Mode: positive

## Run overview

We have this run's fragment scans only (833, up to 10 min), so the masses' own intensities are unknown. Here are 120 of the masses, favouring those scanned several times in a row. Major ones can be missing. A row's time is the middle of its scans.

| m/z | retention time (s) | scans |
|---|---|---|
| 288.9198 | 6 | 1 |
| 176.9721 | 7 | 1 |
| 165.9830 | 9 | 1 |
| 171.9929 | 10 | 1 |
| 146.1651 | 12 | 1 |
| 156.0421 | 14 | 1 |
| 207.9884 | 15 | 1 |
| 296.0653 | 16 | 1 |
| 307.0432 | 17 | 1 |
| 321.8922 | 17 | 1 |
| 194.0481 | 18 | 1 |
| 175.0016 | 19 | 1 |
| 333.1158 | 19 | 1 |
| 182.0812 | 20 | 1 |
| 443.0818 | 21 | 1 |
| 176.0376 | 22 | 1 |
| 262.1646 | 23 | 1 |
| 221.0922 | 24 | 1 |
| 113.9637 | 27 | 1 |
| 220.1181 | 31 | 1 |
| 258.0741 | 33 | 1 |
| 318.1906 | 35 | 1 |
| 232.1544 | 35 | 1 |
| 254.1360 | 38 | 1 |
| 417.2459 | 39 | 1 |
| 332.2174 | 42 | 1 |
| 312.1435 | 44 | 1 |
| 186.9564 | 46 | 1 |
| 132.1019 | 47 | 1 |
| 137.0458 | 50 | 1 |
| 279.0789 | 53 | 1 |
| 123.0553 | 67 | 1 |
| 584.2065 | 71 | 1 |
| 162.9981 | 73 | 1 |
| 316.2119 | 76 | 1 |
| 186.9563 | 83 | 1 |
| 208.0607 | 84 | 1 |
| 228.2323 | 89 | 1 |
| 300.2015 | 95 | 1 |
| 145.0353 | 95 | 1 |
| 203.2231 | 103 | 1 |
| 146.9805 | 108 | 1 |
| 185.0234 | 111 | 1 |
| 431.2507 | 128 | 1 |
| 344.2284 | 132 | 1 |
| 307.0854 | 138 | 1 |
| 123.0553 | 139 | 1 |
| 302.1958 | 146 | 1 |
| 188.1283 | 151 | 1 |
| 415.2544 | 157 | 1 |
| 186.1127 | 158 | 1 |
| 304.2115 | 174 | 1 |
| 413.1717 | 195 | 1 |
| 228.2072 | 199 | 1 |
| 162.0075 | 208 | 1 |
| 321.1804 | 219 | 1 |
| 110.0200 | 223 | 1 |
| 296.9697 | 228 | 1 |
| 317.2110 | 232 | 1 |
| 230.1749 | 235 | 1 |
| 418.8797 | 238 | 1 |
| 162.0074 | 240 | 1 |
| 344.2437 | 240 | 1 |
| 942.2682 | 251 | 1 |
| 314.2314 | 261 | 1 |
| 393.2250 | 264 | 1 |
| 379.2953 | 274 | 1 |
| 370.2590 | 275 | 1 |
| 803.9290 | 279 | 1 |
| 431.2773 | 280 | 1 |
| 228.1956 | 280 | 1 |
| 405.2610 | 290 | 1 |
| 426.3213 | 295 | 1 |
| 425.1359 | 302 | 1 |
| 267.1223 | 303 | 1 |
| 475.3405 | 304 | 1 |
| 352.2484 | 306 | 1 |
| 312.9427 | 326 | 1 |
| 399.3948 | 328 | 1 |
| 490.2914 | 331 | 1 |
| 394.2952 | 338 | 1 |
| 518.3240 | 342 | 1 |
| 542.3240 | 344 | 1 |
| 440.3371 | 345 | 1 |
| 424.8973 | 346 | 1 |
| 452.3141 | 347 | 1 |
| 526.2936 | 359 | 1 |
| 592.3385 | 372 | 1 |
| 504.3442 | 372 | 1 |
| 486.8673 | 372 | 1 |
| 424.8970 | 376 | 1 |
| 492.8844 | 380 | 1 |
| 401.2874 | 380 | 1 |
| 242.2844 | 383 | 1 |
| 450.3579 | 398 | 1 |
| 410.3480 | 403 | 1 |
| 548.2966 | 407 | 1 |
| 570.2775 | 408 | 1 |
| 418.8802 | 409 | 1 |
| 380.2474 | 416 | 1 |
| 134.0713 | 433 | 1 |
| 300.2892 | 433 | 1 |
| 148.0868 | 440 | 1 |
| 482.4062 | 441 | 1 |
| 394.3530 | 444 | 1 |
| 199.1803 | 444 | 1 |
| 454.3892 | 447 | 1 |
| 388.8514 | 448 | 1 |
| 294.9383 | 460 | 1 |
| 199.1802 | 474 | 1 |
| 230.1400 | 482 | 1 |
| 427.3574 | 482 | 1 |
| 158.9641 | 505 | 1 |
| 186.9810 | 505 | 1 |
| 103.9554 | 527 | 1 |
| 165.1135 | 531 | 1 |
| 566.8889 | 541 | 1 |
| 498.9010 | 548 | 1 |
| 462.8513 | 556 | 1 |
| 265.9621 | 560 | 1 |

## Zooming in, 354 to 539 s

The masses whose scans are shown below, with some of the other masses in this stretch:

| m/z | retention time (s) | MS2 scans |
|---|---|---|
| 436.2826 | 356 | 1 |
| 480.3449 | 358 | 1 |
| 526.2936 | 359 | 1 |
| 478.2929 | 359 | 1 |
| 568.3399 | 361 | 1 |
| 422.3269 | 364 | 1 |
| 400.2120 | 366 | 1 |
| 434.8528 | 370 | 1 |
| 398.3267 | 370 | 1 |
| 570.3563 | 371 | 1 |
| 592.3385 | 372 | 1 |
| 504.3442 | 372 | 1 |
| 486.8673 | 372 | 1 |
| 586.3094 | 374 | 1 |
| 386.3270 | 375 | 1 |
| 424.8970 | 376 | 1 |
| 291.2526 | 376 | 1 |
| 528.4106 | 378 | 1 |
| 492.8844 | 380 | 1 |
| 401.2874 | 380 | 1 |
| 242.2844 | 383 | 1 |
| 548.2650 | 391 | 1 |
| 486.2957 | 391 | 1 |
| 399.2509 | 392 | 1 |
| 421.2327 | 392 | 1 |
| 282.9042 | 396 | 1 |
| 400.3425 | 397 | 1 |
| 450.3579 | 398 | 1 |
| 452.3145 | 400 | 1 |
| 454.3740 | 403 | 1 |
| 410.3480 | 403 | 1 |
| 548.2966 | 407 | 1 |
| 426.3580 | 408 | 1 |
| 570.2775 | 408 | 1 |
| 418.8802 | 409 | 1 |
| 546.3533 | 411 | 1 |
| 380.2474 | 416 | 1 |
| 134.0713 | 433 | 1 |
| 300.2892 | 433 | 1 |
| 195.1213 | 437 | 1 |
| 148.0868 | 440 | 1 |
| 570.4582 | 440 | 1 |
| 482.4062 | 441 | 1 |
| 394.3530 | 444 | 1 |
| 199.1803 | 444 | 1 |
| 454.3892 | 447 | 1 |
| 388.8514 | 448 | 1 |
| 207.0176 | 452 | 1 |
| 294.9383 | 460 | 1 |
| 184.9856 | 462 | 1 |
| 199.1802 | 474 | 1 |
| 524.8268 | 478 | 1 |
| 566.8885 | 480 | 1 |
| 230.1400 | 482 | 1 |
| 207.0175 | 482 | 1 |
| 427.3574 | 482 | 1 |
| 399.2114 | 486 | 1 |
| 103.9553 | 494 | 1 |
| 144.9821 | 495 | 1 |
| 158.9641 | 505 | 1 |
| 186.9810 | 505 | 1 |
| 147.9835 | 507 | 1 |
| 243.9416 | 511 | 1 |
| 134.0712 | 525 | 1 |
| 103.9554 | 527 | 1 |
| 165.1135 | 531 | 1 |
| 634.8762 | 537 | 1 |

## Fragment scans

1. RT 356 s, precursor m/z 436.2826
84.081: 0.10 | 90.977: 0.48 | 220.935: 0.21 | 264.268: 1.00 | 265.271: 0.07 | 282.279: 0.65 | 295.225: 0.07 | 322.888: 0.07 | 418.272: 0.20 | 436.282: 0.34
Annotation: Tentatively the lipid LPE O-16:2 (C21H42NO6P, [M+H]+). Estimated probability 0.65.
Annotated peaks:
- m/z 84.081 C5H10N+
- m/z 264.268 C18H34N+
- m/z 282.279 C18H36NO+
- m/z 418.272 C21H41NO5P+ (loss of H2O)
- m/z 436.282 C21H43NO6P+ precursor

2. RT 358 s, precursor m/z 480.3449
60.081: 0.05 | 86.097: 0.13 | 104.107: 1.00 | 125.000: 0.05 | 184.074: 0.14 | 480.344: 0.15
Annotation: The ion is C24H51NO6P+. Estimated probability 1.00. Class: Glycerophospholipids.
Annotated peaks:
- m/z 60.081 C3H10N+
- m/z 86.097 C5H12N+
- m/z 104.107 C5H14NO+
- m/z 125.000 C2H6O4P+
- m/z 184.074 C5H15NO4P+
- m/z 480.344 C24H51NO6P+ precursor

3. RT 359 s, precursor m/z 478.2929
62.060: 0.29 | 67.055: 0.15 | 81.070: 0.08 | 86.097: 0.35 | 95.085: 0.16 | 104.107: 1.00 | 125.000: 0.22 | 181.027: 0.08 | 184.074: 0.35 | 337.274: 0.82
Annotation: The ion is C23H45NO7P+. Estimated probability 1.00. Class: Glycerophospholipids.
Annotated peaks:
- m/z 62.060 C2H8NO+
- m/z 67.055 C5H7+
- m/z 81.070 C6H9+
- m/z 86.097 C5H12N+
- m/z 95.085 C7H11+
- m/z 104.107 C5H14NO+
- m/z 125.000 C2H6O4P+
- m/z 181.027 C5H10O5P+
- m/z 184.074 C5H15NO4P+
- m/z 337.274 C21H37O3+

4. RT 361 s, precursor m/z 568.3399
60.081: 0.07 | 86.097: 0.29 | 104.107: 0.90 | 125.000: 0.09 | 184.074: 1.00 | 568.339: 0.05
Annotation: Lipid: LPC 22:6 (C30H50NO7P, [M+H]+).
Annotated peaks:
- m/z 60.081 C3H10N+
- m/z 86.097 C5H12N+
- m/z 104.107 C5H14NO+
- m/z 125.000 C2H6O4P+
- m/z 184.074 C5H15NO4P+
- m/z 568.339 C30H51NO7P+ precursor

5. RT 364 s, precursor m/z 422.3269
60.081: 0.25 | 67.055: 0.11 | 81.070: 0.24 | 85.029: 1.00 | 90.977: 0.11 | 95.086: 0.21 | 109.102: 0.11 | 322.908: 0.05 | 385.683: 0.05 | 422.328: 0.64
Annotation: The ion is C25H44NO4+. Estimated probability 1.00. Class: Fatty Acyls.
Annotated peaks:
- m/z 60.081 C3H10N+
- m/z 67.055 C5H7+
- m/z 81.070 C6H9+
- m/z 85.029 C4H5O2+
- m/z 95.086 C7H11+
- m/z 109.102 C8H13+
- m/z 422.328 C25H44NO4+ precursor

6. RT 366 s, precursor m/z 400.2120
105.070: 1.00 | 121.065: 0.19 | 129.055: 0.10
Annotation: Best formula C23H29NO5 as [M+H]+; not identified further.
Annotated peaks:
- m/z 105.070 C8H9+
- m/z 121.065 C8H9O+
- m/z 129.055 C6H9O3+

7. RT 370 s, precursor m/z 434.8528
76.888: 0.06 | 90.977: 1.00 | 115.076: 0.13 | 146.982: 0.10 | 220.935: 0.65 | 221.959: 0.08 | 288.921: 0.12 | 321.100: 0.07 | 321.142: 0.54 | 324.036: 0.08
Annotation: Reads as inorganic or metal-containing ion. Estimated probability 0.80.

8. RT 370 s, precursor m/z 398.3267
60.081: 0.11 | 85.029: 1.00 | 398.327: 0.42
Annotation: acylcarnitine; CAR 16:1; C23H43NO4; [M+H]+.
Annotated peaks:
- m/z 60.081 C3H10N+
- m/z 85.029 C4H5O2+
- m/z 398.327 C23H44NO4+ precursor

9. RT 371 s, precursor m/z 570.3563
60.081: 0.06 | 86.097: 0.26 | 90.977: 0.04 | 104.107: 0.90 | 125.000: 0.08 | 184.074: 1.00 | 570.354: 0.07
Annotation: lysophosphatidylcholine; LPC 22:5; C30H52NO7P; [M+H]+.
Annotated peaks:
- m/z 60.081 C3H10N+
- m/z 86.097 C5H12N+
- m/z 104.107 C5H14NO+
- m/z 125.000 C2H6O4P+
- m/z 184.074 C5H15NO4P+
- m/z 570.354 C30H53NO7P+ precursor

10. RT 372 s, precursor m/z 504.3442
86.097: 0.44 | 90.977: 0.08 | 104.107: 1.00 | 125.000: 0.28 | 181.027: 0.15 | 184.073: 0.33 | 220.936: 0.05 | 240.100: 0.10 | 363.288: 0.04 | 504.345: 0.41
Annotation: Ion C26H51NO6P+, likely [M+H]+ of C26H50NO6P; structure open. Estimated probability 0.94. Class: Glycerophospholipids.
Annotated peaks:
- m/z 86.097 C5H12N+
- m/z 104.107 C5H14NO+
- m/z 125.000 C2H6O4P+
- m/z 181.027 C5H10O5P+
- m/z 184.073 C5H15NO4P+
- m/z 240.100 C8H19NO5P+
- m/z 363.288 C23H39O3+
- m/z 504.345 C26H51NO6P+ precursor

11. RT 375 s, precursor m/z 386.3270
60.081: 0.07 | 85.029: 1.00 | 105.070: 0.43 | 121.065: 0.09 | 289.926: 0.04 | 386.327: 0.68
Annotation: The ion is C22H44NO4+. Estimated probability 1.00. Class: Fatty Acyls.
Annotated peaks:
- m/z 60.081 C3H10N+
- m/z 85.029 C4H5O2+
- m/z 105.070 C8H9+
- m/z 121.065 C8H9O+
- m/z 386.327 C22H44NO4+ precursor

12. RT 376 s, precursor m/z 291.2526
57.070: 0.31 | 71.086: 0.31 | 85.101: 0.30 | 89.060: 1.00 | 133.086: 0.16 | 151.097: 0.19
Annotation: The ion is C16H35O4+. Estimated probability 1.00. Class: Organooxygen compounds.
Annotated peaks:
- m/z 57.070 C4H9+
- m/z 71.086 C5H11+
- m/z 85.101 C6H13+
- m/z 151.097 C6H15O4+

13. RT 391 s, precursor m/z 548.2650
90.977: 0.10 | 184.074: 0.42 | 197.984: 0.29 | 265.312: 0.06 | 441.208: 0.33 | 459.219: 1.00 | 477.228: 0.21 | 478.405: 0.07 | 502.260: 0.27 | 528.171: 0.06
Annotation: Neutral losses: CH2O2 to 502.260.

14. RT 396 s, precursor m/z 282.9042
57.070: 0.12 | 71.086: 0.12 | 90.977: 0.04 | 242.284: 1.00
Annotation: Low-mass fragments fit 71.086 C5H11+, 57.070 C4H9+.

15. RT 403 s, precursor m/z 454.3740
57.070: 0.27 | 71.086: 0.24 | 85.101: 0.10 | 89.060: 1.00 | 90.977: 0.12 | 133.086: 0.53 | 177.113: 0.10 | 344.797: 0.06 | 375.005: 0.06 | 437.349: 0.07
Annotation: Tentatively CCCCCCCCCCCOCCOCCOCCOCCOCCOCCO or a related isomer (C23H48O7, [M+NH4]+). Estimated probability 0.65. Class: Organooxygen compounds.
Annotated peaks:
- m/z 57.070 C4H9+
- m/z 71.086 C5H11+
- m/z 85.101 C6H13+
- m/z 89.060 C4H9O2+
- m/z 133.086 C6H13O3+
- m/z 177.113 C8H17O4+

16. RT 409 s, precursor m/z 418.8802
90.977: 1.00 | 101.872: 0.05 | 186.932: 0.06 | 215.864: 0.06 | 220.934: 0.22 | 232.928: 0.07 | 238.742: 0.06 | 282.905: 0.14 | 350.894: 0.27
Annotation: Reads as inorganic or metal-containing ion. Estimated probability 0.80.

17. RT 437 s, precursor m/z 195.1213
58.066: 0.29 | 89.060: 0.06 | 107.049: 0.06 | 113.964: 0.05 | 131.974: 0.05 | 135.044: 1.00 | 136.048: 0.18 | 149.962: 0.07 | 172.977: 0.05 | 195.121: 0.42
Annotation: Tentatively (4-carboxyphenyl)methyl-trimethylazanium, C[N+](C)(C)Cc1ccc(C(=O)O)cc1 (C11H16NO2, [M]+). What was isolated is the M+1 isotope of that ion. Estimated probability 0.53.

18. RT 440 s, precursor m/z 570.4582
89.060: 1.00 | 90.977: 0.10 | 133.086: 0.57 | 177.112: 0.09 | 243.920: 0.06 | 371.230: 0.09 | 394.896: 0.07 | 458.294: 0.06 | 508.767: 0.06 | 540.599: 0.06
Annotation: Ion C29H64NO9+, likely [M+NH4]+ of C29H60O9; structure open. This scan alone may not settle the call. Estimated probability 0.92.
Structure candidates for C29H60O9 [M+NH4]+, most likely first:
- 48% CCCCCCCCCCCCCOCCOCCOCCOCCOCCOCCOCCOCCO
- 4% CC(C)CCCCCCCCCCOCCOCCOCCOCCOCCOCCOCCOCCO
- 4% CCCCCCCCCCCC(C)OCCOCCOCCOCCOCCOCCOCCOCCO
- 44% something else
Annotated peaks:
- m/z 89.060 C4H9O2+
- m/z 133.086 C6H13O3+
- m/z 177.112 C8H17O4+

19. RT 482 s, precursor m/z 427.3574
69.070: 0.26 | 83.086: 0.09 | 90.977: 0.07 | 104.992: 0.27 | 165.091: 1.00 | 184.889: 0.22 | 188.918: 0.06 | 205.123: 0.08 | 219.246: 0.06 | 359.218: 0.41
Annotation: Best ion formula, uncertain: C29H47O2+. Estimated probability 0.78. Class: Prenol lipids.
Structure candidates for C29H46O2 [M+H]+, most likely first:
- 18% CC(C)=CCCC(C)=CCCC(C)CCCC1(C)CCc2c(C)c(O)c(C)c(C)c2O1
- 4% CC(C)=CCCC(C)CCCC(C)=CCCC1(C)CCc2c(C)c(O)c(C)c(C)c2O1 (in silico)
- 78% something else
Annotated peaks:
- m/z 69.070 C5H9+
- m/z 83.086 C6H11+
- m/z 165.091 C10H13O2+
- m/z 205.123 C13H17O2+

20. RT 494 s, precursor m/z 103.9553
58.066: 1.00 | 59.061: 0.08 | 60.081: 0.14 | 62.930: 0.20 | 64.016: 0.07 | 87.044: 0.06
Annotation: Unassigned.

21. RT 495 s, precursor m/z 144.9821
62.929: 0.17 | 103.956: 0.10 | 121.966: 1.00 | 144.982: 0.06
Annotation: Reads as inorganic or metal-containing ion. Estimated probability 0.80.

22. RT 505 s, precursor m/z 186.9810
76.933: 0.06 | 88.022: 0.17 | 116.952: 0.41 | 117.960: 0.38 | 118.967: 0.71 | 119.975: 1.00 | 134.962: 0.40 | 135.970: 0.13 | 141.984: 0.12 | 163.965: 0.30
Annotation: Reads as inorganic or metal-containing ion. Estimated probability 0.80.

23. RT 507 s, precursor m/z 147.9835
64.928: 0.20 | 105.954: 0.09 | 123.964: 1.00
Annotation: Reads as inorganic or metal-containing ion. Estimated probability 0.80.

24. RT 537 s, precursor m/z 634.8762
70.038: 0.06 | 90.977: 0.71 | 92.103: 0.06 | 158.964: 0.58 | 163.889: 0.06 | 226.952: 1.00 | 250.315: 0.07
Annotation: Reads as salt cluster ion. Estimated probability 0.80.

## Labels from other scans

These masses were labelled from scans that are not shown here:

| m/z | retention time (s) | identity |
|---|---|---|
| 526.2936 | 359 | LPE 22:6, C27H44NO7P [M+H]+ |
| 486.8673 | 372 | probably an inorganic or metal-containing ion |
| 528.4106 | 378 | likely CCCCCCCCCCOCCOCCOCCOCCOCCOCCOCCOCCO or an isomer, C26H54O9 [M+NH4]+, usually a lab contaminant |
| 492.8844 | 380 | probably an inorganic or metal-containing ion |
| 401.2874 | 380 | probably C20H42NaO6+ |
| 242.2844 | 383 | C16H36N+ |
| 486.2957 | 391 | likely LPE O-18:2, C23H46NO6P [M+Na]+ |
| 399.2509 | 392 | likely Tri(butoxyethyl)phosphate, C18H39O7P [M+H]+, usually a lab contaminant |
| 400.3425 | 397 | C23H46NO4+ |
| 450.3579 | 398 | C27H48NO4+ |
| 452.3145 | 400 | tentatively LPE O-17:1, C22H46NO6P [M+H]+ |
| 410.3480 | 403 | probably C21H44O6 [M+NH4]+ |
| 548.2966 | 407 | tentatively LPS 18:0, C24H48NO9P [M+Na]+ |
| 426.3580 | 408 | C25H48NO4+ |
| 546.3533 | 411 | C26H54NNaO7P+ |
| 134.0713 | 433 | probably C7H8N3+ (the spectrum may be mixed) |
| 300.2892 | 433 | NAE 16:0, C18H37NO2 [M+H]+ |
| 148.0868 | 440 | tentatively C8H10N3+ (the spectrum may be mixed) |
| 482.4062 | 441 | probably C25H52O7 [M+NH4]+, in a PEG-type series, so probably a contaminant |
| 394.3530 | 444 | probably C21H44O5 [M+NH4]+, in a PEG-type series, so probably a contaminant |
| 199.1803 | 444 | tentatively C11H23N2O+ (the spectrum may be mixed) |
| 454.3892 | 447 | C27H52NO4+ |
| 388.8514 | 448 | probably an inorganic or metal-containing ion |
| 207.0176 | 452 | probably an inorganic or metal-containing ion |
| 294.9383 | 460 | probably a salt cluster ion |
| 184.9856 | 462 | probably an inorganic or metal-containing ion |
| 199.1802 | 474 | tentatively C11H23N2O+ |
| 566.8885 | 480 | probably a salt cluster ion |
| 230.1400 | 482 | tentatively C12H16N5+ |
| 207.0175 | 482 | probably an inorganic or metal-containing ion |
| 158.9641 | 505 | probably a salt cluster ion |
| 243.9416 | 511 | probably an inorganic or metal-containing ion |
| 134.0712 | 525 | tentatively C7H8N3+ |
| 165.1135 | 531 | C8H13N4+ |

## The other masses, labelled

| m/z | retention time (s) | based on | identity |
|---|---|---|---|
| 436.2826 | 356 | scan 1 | tentatively LPE O-16:2, C21H42NO6P [M+H]+ |
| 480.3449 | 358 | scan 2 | C24H51NO6P+ |
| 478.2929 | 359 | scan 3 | C23H45NO7P+ |
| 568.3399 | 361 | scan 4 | LPC 22:6, C30H50NO7P [M+H]+ |
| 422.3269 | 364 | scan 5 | C25H44NO4+ |
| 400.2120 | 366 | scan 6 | probably C23H29NO5 [M+H]+ |
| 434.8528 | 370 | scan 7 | probably an inorganic or metal-containing ion |
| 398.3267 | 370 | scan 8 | CAR 16:1, C23H43NO4 [M+H]+ |
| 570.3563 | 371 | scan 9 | LPC 22:5, C30H52NO7P [M+H]+ |
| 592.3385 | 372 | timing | probably [M+Na]+ of the molecule that gives 570.3563 (LPC 22:5) |
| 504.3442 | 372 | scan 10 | probably C26H50NO6P [M+H]+ |
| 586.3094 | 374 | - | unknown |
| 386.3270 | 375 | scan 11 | C22H44NO4+ |
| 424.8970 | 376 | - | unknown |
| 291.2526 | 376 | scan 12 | C16H35O4+ |
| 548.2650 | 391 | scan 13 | unknown |
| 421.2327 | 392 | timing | probably [M+Na]+ of the molecule that gives 399.2509 (likely Tri(butoxyethyl)phosphate), usually a lab contaminant |
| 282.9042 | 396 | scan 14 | unknown |
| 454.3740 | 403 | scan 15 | tentatively CCCCCCCCCCCOCCOCCOCCOCCOCCOCCO or an isomer, C23H48O7 [M+NH4]+, usually a lab contaminant |
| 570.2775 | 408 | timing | probably [M+2Na-H]+ of the molecule that gives 548.2966 (tentatively LPS 18:0) |
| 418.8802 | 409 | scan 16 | probably an inorganic or metal-containing ion |
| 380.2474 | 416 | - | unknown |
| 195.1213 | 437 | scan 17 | perhaps an isotope peak of C11H16NO2+ |
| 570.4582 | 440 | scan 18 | probably C29H60O9 [M+NH4]+, in a PEG-type series, so probably a contaminant |
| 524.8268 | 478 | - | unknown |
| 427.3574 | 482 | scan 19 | tentatively C29H47O2+ |
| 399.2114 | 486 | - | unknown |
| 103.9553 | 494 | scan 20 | unknown |
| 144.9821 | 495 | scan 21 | probably an inorganic or metal-containing ion |
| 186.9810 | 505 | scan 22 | probably an inorganic or metal-containing ion |
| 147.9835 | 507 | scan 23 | probably an inorganic or metal-containing ion |
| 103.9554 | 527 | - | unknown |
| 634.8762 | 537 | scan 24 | probably a salt cluster ion |

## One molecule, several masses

- At 371 s, 2 masses probably come from one molecule, LPC 22:5 (C30H52NO7P): 570.3563 [M+H]+ and 592.3385 [M+Na]+.
- At 392 s, 2 masses probably come from one molecule, likely Tri(butoxyethyl)phosphate (C18H39O7P), usually a lab contaminant: 399.2509 [M+H]+ and 421.2327 [M+Na]+.
- At 407 s, 2 masses probably come from one molecule, tentatively LPS 18:0 (C24H48NO9P): 548.2966 [M+Na]+ and 570.2775 [M+2Na-H]+.